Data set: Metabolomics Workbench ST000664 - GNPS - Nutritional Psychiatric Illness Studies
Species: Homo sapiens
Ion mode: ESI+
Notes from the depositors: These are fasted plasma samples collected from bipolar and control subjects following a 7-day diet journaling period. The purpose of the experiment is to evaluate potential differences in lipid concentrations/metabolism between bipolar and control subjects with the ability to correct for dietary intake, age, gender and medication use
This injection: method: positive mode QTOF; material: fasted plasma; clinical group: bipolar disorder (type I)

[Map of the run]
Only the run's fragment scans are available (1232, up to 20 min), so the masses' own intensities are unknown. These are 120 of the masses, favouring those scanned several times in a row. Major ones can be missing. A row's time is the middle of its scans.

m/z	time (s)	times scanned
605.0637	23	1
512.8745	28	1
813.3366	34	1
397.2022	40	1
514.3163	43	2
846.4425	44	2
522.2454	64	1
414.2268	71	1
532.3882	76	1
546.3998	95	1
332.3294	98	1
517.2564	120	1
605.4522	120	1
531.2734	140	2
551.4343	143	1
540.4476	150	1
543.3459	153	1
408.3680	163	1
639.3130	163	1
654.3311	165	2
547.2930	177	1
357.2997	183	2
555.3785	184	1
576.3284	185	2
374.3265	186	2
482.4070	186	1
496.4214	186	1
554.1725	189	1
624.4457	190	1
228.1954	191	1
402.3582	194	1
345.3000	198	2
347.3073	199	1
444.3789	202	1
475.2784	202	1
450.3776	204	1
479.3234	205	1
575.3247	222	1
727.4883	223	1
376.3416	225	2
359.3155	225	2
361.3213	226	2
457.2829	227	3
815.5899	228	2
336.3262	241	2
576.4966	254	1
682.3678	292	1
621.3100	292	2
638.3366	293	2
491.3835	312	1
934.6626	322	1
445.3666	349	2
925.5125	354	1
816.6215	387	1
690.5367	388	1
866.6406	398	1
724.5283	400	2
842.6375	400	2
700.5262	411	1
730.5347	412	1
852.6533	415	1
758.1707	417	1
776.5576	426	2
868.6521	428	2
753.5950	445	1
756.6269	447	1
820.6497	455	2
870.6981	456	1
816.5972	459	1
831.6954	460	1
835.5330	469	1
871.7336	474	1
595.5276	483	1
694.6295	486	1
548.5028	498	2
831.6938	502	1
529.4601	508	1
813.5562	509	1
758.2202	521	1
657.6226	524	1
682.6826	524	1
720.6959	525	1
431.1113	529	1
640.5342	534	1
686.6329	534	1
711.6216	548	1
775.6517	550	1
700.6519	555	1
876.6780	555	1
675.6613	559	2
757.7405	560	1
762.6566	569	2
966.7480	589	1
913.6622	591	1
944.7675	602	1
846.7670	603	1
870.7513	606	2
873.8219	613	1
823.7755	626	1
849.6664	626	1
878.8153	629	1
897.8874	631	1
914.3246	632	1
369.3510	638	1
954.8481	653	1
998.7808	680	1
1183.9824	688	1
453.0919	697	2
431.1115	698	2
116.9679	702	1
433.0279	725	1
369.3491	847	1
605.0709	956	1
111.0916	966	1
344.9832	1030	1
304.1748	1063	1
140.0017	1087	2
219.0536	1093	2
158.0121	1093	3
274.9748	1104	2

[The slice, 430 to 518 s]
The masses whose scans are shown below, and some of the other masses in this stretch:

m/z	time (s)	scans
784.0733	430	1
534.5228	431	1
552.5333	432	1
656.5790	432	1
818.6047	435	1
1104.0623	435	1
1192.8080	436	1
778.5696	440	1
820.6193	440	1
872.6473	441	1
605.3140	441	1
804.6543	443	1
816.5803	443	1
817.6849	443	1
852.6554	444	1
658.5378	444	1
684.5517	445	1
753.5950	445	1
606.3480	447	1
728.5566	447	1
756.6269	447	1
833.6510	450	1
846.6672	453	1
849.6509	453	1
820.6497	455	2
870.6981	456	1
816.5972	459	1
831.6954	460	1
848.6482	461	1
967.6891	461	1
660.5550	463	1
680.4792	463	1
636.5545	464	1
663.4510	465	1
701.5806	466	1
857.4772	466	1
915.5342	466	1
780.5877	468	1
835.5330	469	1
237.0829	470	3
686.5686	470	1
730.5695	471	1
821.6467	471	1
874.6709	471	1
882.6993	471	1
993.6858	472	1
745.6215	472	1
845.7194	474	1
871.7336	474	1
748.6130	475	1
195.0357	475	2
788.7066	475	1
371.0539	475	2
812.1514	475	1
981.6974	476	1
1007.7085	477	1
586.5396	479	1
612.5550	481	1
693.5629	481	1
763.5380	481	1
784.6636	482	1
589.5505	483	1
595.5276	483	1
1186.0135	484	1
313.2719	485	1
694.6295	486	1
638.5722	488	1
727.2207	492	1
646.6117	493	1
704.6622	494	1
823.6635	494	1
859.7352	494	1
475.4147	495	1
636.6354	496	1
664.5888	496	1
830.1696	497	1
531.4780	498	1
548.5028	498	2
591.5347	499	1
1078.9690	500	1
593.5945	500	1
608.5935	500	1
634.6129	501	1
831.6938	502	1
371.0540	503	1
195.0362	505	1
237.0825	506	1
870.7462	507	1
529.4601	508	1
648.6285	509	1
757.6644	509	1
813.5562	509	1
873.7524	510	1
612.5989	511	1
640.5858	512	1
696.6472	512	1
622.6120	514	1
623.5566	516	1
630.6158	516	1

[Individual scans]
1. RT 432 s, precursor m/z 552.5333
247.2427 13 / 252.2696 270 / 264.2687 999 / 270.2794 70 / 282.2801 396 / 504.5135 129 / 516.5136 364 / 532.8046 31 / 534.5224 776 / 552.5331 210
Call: Lipid: Cer 18:1;O2/17:0 (C35H69NO3, [M+H]+).
Assigned peaks:
  552.5331 C35H70NO3+ precursor
  534.5224 C35H68NO2+
  516.5136 C35H66NO+
  504.5135 C34H66NO+
  282.2801 C18H36NO+
  270.2794 C17H36NO+
  264.2687 C18H34N+
  252.2696 C17H34N+

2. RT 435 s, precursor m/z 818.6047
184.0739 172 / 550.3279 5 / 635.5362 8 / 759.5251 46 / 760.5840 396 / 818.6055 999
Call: Probably PC O-40:7, C48H84NO7P, as [M+H]+.
Assigned peaks:
  818.6055 C48H85NO7P+ precursor
  184.0739 C5H15NO4P+

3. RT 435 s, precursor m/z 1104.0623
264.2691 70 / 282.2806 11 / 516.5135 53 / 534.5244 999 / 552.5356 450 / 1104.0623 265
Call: Elutes with scan 1, and together they fit one molecule, C35H69NO3, as [M+H]+ there and [2M+H]+ here. So this ion is probably C70H139N2O6+.

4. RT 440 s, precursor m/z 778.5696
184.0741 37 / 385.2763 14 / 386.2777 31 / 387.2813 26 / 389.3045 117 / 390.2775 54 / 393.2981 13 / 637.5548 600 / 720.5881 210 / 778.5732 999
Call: Tentative composition C45H81NO7P+. A better scan would help confirm this.

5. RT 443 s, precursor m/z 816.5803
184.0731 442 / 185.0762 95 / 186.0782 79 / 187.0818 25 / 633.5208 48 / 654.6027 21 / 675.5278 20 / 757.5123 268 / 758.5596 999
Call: C46H84NNaO7P+; most likely C46H84NO7P as [M+Na]+. No structure assigned.
Assigned peaks:
  757.5123 C43H75NaO7P+

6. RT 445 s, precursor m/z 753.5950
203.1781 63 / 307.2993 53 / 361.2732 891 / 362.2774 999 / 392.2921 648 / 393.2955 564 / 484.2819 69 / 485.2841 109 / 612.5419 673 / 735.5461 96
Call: Tentative formulas, best first: C43H81N2O8+, score 0.14.

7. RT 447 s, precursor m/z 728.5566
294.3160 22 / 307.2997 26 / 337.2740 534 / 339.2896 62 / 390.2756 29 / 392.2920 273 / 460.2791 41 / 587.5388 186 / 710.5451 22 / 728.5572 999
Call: Tentatively the lipid PE O-36:3 (C41H78NO7P, [M+H]+).
Assigned peaks:
  728.5572 C41H79NO7P+ precursor
  710.5451 C41H77NO6P+
  587.5388 C39H71O3+
  392.2920 C20H43NO4P+
  390.2756 C20H41NO4P+
  339.2896 C21H39O3+
  337.2740 C21H37O3+
  307.2997 C21H39O+
  294.3160 C20H40N+

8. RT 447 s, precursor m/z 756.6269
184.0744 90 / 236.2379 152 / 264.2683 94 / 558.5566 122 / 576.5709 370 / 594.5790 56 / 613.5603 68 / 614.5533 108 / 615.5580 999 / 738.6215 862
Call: Tentative composition C44H86NO8+. A better scan would help confirm this.
Assigned peaks:
  738.6215 C44H84NO7+
  615.5580 C37H75O6+
  613.5603 C41H73O3+
  594.5790 C38H76NO3+
  576.5709 C38H74NO2+
  264.2683 C18H34N+
  236.2379 C16H30N+

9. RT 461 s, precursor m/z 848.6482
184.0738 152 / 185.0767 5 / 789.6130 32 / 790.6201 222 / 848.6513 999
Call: Tentative composition C50H91NO7P+. Another ion of the same compound would help confirm this.
Assigned peaks:
  848.6513 C50H91NO7P+ precursor
  790.6201 C47H85NO6P+
  789.6130 C48H86O6P+
  184.0738 C5H15NO4P+

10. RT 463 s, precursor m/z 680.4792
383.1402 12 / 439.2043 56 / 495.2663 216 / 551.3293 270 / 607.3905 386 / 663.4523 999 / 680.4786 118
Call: Likely Tris(2,4-di-tert-butylphenyl)phosphate, CC(C)(C)c1ccc(OP(=O)(Oc2ccc(C(C)(C)C)cc2C(C)(C)C)Oc2ccc(C(C)(C)C)cc2C(C)(C)C)c(C(C)(C)C)c1 (C42H63O4P, [M+NH4]+).
Assigned peaks:
  680.4786 C42H67NO4P+ precursor
  663.4523 C42H64O4P+
  607.3905 C38H56O4P+
  551.3293 C34H48O4P+
  495.2663 C30H40O4P+
  439.2043 C26H32O4P+
Chance of each structure for C42H63O4P [M+NH4]+:
  Tris(2,4-di-tert-butylphenyl)phosphate, CC(C)(C)c1ccc(OP(=O)(Oc2ccc(C(C)(C)C)cc2C(C)(C)C)Oc2ccc(C(C)(C)C)cc2C(C)(C)C)c(C(C)(C)C)c1, p=0.73
  tris(3,5-ditert-butylphenyl) phosphate, CC(C)(C)c1cc(OP(=O)(Oc2cc(C(C)(C)C)cc(C(C)(C)C)c2)Oc2cc(C(C)(C)C)cc(C(C)(C)C)c2)cc(C(C)(C)C)c1, p=0.04
  none of these, p=0.23

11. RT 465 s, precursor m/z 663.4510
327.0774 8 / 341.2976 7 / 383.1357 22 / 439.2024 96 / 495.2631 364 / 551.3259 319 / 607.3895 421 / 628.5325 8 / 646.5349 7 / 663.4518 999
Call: Elutes with scan 10, and together they fit one molecule, C42H63O4P, as [M+NH4]+ there and [M+H]+ here. C42H63O4P, seen as [M+H]+. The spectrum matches Tris(2,4-di-tert-butylphenyl)phosphate, CC(C)(C)c1ccc(OP(=O)(Oc2ccc(C(C)(C)C)cc2C(C)(C)C)Oc2ccc(C(C)(C)C)cc2C(C)(C)C)c(C(C)(C)C)c1 (MSI level 2).
Assigned peaks:
  663.4518 C42H64O4P+ precursor
  607.3895 C38H56O4P+
  551.3259 C34H48O4P+
  495.2631 C30H40O4P+
  439.2024 C26H32O4P+

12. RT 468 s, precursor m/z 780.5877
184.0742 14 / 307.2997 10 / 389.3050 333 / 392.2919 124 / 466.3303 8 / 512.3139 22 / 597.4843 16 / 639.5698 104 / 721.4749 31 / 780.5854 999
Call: Tentatively the lipid PE O-40:5 (C45H82NO7P, [M+H]+).
Assigned peaks:
  780.5854 C45H83NO7P+ precursor
  639.5698 C43H75O3+
  597.4843 C32H70O7P+
  512.3139 C27H47NO6P+
  392.2919 C20H43NO4P+
  389.3050 C25H41O3+
  184.0742 C5H15NO4P+

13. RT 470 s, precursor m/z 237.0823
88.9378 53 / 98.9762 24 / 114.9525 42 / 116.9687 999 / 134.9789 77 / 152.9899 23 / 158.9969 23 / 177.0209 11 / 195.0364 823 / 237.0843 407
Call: Likely inorganic or metal-containing ion.

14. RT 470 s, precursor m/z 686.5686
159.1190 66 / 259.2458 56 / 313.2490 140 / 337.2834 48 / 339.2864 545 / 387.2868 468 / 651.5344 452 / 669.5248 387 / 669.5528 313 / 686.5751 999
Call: The ion is C43H76NO5+. A better scan would help confirm this.

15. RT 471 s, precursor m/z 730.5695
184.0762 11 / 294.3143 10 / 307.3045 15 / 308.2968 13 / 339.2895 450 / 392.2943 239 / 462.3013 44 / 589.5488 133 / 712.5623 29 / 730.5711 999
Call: Tentatively the lipid PE O-36:2 (C41H80NO7P, [M+H]+).
Assigned peaks:
  730.5711 C41H81NO7P+ precursor
  712.5623 C41H79NO6P+
  462.3013 C23H45NO6P+
  339.2895 C21H39O3+

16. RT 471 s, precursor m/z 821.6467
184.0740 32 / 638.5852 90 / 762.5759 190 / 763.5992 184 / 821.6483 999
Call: Probably SM 41:2;O2, C46H91N2O6P, as [M+Na]+.
Assigned peaks:
  821.6483 C46H91N2NaO6P+ precursor
  763.5992 C44H85NaO6P+
  762.5759 C43H82NNaO6P+

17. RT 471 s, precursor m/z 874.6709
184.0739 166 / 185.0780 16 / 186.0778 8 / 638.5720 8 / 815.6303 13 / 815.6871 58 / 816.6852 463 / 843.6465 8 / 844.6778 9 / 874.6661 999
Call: Tentative composition C52H93NO7P+.

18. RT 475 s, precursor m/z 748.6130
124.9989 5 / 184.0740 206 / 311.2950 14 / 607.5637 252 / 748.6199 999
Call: Tentatively the lipid PC O-34:0 (C42H86NO7P, [M+H]+).
Assigned peaks:
  748.6199 C42H87NO7P+ precursor
  311.2950 C20H39O2+
  184.0740 C5H15NO4P+

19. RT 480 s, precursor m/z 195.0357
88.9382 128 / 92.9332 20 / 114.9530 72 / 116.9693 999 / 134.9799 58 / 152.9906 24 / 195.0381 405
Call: Likely inorganic or metal-containing ion.

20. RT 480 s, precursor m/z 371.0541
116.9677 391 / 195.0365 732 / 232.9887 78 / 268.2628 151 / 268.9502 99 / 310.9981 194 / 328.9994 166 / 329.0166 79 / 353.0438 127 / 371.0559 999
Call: Likely metal adduct ion. A better scan would help confirm this.

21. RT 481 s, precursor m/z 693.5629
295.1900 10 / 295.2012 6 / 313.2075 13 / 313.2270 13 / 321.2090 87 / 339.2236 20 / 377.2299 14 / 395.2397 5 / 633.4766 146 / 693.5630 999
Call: Tentative composition C40H78NaO7+. Another ion of the same compound would help confirm this.

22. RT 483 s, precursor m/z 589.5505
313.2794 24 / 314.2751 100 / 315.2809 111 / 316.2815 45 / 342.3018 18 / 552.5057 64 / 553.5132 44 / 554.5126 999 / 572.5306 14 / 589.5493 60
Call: Tentative formulas, best first: C34H73N2O5+, score 0.18.

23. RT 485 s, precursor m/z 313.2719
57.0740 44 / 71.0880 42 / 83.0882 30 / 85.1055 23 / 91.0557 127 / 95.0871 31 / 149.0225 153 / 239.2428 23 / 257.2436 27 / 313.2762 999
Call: Small ions: 95.0871 C7H11+, 91.0557 C7H7+. Often a marker: 91.0557 (benzyl or tropylium); isomers are possible.

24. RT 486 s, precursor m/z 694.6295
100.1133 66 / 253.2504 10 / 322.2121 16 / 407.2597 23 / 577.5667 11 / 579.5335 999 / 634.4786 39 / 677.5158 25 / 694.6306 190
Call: Tentative composition C43H84NO5+.
Assigned peaks:
  694.6306 C43H84NO5+ precursor
  579.5335 C37H71O4+
  100.1133 C6H14N+

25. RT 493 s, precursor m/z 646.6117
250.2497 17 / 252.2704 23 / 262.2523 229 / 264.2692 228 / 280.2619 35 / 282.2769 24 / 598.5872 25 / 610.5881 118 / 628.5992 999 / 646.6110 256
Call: The ion is C42H80NO3+.

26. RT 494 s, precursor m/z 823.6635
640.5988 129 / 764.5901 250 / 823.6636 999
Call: [M+Na]+ of SM 41:1;O2, C46H93N2O6P.
Assigned peaks:
  823.6636 C46H93N2NaO6P+ precursor
  764.5901 C43H84NNaO6P+

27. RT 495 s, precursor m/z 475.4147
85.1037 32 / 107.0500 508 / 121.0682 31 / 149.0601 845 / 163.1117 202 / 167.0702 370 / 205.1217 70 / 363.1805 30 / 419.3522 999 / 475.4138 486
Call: Tentatively octadecyl 3-(3-tert-butyl-4-hydroxyphenyl)propanoate, CCCCCCCCCCCCCCCCCCOC(=O)CCc1ccc(O)c(C(C)(C)C)c1 or a related isomer (C31H54O3, [M+H]+).
Assigned peaks:
  475.4138 C31H55O3+ precursor
  419.3522 C27H47O3+
  205.1217 C13H17O2+
  167.0702 C9H11O3+
  163.1117 C11H15O+
  149.0601 C9H9O2+
  107.0500 C7H7O+

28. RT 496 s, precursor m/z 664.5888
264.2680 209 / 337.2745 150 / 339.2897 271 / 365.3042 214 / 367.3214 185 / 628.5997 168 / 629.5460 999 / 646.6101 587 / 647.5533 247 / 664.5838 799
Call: The ion is C41H78NO5+.

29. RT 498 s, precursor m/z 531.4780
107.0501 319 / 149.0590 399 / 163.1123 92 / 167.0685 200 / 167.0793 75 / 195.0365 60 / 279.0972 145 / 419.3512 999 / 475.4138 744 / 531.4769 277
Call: [M+H]+ of C35H62O3; probably Irganox 1076, CCCCCCCCCCCCCCCCCCOC(=O)CCc1cc(C(C)(C)C)c(O)c(C(C)(C)C)c1 or a near isomer.
Assigned peaks:
  531.4769 C35H63O3+ precursor
  475.4138 C31H55O3+
  419.3512 C27H47O3+
  163.1123 C11H15O+
  149.0590 C9H9O2+
  107.0501 C7H7O+

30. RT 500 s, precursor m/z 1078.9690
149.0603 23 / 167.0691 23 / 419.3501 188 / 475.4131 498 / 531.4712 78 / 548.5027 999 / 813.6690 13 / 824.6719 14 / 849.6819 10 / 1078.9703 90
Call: Appears at about the same time as scan 29, and together they fit one molecule, C35H62O3, as [M+H]+ there and [2M+NH4]+ here. The ion is then C70H128NO6+.

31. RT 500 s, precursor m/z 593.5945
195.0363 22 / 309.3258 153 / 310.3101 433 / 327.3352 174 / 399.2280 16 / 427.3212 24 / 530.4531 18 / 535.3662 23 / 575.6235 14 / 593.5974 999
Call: [M+H]+ of C38H76N2O2; probably CCCCCCCCCCCCCCCCCC(=O)NCCNC(=O)CCCCCCCCCCCCCCCCC or a near isomer.
Assigned peaks:
  593.5974 C38H77N2O2+ precursor
  327.3352 C20H43N2O+
  310.3101 C20H40NO+
  309.3258 C20H41N2+

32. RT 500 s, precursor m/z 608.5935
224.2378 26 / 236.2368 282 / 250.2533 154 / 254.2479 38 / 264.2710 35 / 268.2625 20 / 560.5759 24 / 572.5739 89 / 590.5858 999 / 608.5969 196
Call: Tentatively the lipid Cer 39:1;O2 (C39H77NO3, [M+H]+).
Assigned peaks:
  608.5969 C39H78NO3+ precursor
  590.5858 C39H76NO2+
  572.5739 C39H74NO+
  250.2533 C17H32N+
  236.2368 C16H30N+

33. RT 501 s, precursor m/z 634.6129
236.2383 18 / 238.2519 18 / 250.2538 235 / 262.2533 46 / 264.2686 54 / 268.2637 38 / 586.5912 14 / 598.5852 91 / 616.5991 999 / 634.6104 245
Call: The ion is C41H80NO3+.

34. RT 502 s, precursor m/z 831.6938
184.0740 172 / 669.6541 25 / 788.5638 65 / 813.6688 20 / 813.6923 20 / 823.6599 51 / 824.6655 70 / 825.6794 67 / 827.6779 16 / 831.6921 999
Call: Tentatively the lipid SM 42:1;O3 (C47H95N2O7P, [M+H]+).

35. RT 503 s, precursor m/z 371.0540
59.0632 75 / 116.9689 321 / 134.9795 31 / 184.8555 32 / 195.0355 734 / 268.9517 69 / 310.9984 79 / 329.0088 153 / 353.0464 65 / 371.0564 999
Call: Likely metal adduct ion. A better scan would help confirm this.

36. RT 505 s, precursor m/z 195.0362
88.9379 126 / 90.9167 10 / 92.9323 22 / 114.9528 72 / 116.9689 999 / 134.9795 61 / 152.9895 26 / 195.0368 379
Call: Likely inorganic or metal-containing ion.

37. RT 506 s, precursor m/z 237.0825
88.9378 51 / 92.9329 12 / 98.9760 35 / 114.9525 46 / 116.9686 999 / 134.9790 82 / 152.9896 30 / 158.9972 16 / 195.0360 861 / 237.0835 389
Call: Likely inorganic or metal-containing ion.

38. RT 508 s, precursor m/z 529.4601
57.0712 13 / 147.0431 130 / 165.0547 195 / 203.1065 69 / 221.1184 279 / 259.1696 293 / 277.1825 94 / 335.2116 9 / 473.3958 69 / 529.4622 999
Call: Tentatively CCCCCCCCCCCCCCCCCCOC(=O)C=Cc1cc(C(C)(C)C)c(O)c(C(C)(C)C)c1 or a related isomer (C35H60O3, [M+H]+).
Assigned peaks:
  529.4622 C35H61O3+ precursor
  277.1825 C17H25O3+
  259.1696 C17H23O2+
  221.1184 C13H17O3+
  203.1065 C13H15O2+
  165.0547 C9H9O3+
  147.0431 C9H7O2+
  57.0712 C4H9+

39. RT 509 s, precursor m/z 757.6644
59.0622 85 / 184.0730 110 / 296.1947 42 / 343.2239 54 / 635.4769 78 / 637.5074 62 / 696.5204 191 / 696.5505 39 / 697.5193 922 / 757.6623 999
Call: Tentative composition C44H89N2O7+. Another ion of the same compound would help confirm this.

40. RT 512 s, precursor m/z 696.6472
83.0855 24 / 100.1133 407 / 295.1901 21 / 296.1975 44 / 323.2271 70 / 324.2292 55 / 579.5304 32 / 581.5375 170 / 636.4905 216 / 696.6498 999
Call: Tentative composition C43H86NO5+.
Assigned peaks:
  696.6498 C43H86NO5+ precursor
  295.1901 C17H27O4+
  100.1133 C6H14N+
  83.0855 C6H11+
Chance of each structure for C43H85NO5 [M+H]+:
  CC(C)CCC(COC(=O)CCCCCCCC(CCCCCCCC(=O)OCC(CCC(C)C)C(C)C)OCCCCN(C)C)C(C)C, p=0.12
  CCCCCCCCCCCCCCCCCC(=O)OCC(COCCN(CC)CC)OC(=O)CCCCCCCCCCCCCCC (in silico), p=0.04
  none of these, p=0.84

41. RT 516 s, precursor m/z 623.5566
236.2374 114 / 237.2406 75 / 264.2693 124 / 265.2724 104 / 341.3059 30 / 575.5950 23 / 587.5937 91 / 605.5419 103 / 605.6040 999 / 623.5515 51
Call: The ion is C39H75O5+. Some main peaks are unassigned, so the spectrum may be mixed.

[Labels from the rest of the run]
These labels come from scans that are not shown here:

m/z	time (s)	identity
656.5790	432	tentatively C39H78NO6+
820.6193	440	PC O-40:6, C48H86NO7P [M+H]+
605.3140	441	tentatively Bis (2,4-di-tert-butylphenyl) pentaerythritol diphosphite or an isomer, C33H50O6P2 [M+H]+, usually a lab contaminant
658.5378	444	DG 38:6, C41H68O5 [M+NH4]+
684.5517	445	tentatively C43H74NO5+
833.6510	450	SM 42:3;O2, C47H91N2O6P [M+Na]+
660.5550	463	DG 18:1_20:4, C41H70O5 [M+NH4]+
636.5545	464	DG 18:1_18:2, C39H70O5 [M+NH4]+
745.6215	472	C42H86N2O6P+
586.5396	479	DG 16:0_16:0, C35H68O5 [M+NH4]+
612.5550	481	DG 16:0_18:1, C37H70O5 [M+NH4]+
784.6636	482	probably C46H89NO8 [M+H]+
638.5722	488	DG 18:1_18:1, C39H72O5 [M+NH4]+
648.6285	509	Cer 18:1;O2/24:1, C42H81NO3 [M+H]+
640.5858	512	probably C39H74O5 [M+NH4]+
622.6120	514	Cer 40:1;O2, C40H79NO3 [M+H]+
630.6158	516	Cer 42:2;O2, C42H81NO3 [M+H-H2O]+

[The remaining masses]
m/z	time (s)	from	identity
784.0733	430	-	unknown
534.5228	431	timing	probably [M+H-H2O]+ of the molecule that gives 552.5333 (Cer 18:1;O2/17:0)
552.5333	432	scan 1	Cer 18:1;O2/17:0, C35H69NO3 [M+H]+
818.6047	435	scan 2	likely PC O-40:7, C48H84NO7P [M+H]+
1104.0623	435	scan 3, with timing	probably [2M+H]+ of the molecule that gives 552.5333 (Cer 18:1;O2/17:0)
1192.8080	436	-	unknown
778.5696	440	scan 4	tentatively C45H81NO7P+
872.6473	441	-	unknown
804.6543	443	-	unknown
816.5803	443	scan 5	probably C46H84NO7P [M+Na]+
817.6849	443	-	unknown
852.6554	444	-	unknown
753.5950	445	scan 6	unknown
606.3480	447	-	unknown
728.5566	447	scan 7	tentatively PE O-36:3, C41H78NO7P [M+H]+
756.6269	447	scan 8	tentatively C44H86NO8+
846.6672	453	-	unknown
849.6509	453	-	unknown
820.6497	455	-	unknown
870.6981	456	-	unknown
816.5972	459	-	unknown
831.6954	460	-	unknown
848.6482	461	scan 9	tentatively C50H91NO7P+
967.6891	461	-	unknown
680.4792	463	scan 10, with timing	probably [M+NH4]+ of the molecule that gives 663.4510 (putatively Tris(2,4-di-tert-butylphenyl)phosphate), usually a lab contaminant
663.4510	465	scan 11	putatively Tris(2,4-di-tert-butylphenyl)phosphate, C42H63O4P [M+H]+, usually a lab contaminant
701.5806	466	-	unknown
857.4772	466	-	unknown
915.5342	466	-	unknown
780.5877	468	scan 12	tentatively PE O-40:5, C45H82NO7P [M+H]+
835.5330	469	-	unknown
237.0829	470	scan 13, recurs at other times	probably an inorganic or metal-containing ion (perhaps background, or a peak's tail)
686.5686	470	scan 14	probably C43H76NO5+
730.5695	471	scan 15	tentatively PE O-36:2, C41H80NO7P [M+H]+
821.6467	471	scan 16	likely SM 41:2;O2, C46H91N2O6P [M+Na]+
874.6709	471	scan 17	tentatively C52H93NO7P+
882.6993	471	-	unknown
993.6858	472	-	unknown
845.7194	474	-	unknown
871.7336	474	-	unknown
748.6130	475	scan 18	tentatively PC O-34:0, C42H86NO7P [M+H]+
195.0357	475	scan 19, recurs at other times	probably an inorganic or metal-containing ion (perhaps background, or a peak's tail)
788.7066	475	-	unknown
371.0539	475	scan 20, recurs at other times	probably a metal adduct ion (perhaps background, or a peak's tail)
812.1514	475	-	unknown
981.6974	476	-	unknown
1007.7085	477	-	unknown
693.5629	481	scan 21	tentatively C40H78NaO7+
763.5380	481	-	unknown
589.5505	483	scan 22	unknown
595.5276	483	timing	probably [M+H]+ of the molecule that gives 612.5550 (DG 16:0_18:1)
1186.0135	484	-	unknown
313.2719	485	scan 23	unknown
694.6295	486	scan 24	tentatively C43H84NO5+
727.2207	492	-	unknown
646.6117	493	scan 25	probably C42H80NO3+
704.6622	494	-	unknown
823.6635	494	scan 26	SM 41:1;O2, C46H93N2O6P [M+Na]+
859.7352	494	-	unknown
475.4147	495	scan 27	tentatively octadecyl 3-(3-tert-butyl-4-hydroxyphenyl)propanoate or an isomer, C31H54O3 [M+H]+, usually a lab contaminant
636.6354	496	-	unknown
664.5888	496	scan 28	probably C41H78NO5+
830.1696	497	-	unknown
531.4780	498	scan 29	likely Irganox 1076 or an isomer, C35H62O3 [M+H]+, usually a lab contaminant
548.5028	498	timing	probably [M+NH4]+ of the molecule that gives 531.4780 (likely Irganox 1076 or an isomer), usually a lab contaminant
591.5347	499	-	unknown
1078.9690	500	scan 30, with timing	probably [2M+NH4]+ of the molecule that gives 531.4780 (likely Irganox 1076 or an isomer), usually a lab contaminant
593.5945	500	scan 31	likely CCCCCCCCCCCCCCCCCC(=O)NCCNC(=O)CCCCCCCCCCCCCCCCC or an isomer, C38H76N2O2 [M+H]+, usually a lab contaminant
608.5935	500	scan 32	tentatively Cer 39:1;O2, C39H77NO3 [M+H]+
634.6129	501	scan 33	probably C41H80NO3+
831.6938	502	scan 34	tentatively SM 42:1;O3, C47H95N2O7P [M+H]+
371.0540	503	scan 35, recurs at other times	probably a metal adduct ion (perhaps background, or a peak's tail)
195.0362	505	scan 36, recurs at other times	probably an inorganic or metal-containing ion (perhaps background, or a peak's tail)
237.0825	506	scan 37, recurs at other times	probably an inorganic or metal-containing ion (perhaps background, or a peak's tail)
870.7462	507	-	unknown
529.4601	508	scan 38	tentatively CCCCCCCCCCCCCCCCCCOC(=O)C=Cc1cc(C(C)(C)C)c(O)c(C(C)(C)C)c1 or an isomer, C35H60O3 [M+H]+, usually a lab contaminant
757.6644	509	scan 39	tentatively C44H89N2O7+
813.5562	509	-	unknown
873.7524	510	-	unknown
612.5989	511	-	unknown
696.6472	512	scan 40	tentatively C43H86NO5+
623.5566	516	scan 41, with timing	probably [M+H]+ of the molecule that gives 640.5858 (C39H74O5)

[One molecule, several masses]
- At 432 s, 3 masses probably come from one molecule, Cer 18:1;O2/17:0 (C35H69NO3): 552.5333 [M+H]+, 534.5228 [M+H-H2O]+ and 1104.0623 [2M+H]+.
- At 465 s, 2 masses probably come from one molecule, putatively Tris(2,4-di-tert-butylphenyl)phosphate (C42H63O4P), usually a lab contaminant: 663.4510 [M+H]+ and 680.4792 [M+NH4]+.
- At 481 s, 2 masses probably come from one molecule, DG 16:0_18:1 (C37H70O5): 612.5550 [M+NH4]+ and 595.5276 [M+H]+.
- At 498 s, 3 masses probably come from one molecule, likely Irganox 1076 or an isomer (C35H62O3), usually a lab contaminant: 531.4780 [M+H]+, 548.5028 [M+NH4]+ and 1078.9690 [2M+NH4]+.
- At 512 s, 2 masses probably come from one molecule, C39H74O5: 640.5858 [M+NH4]+ and 623.5566 [M+H]+.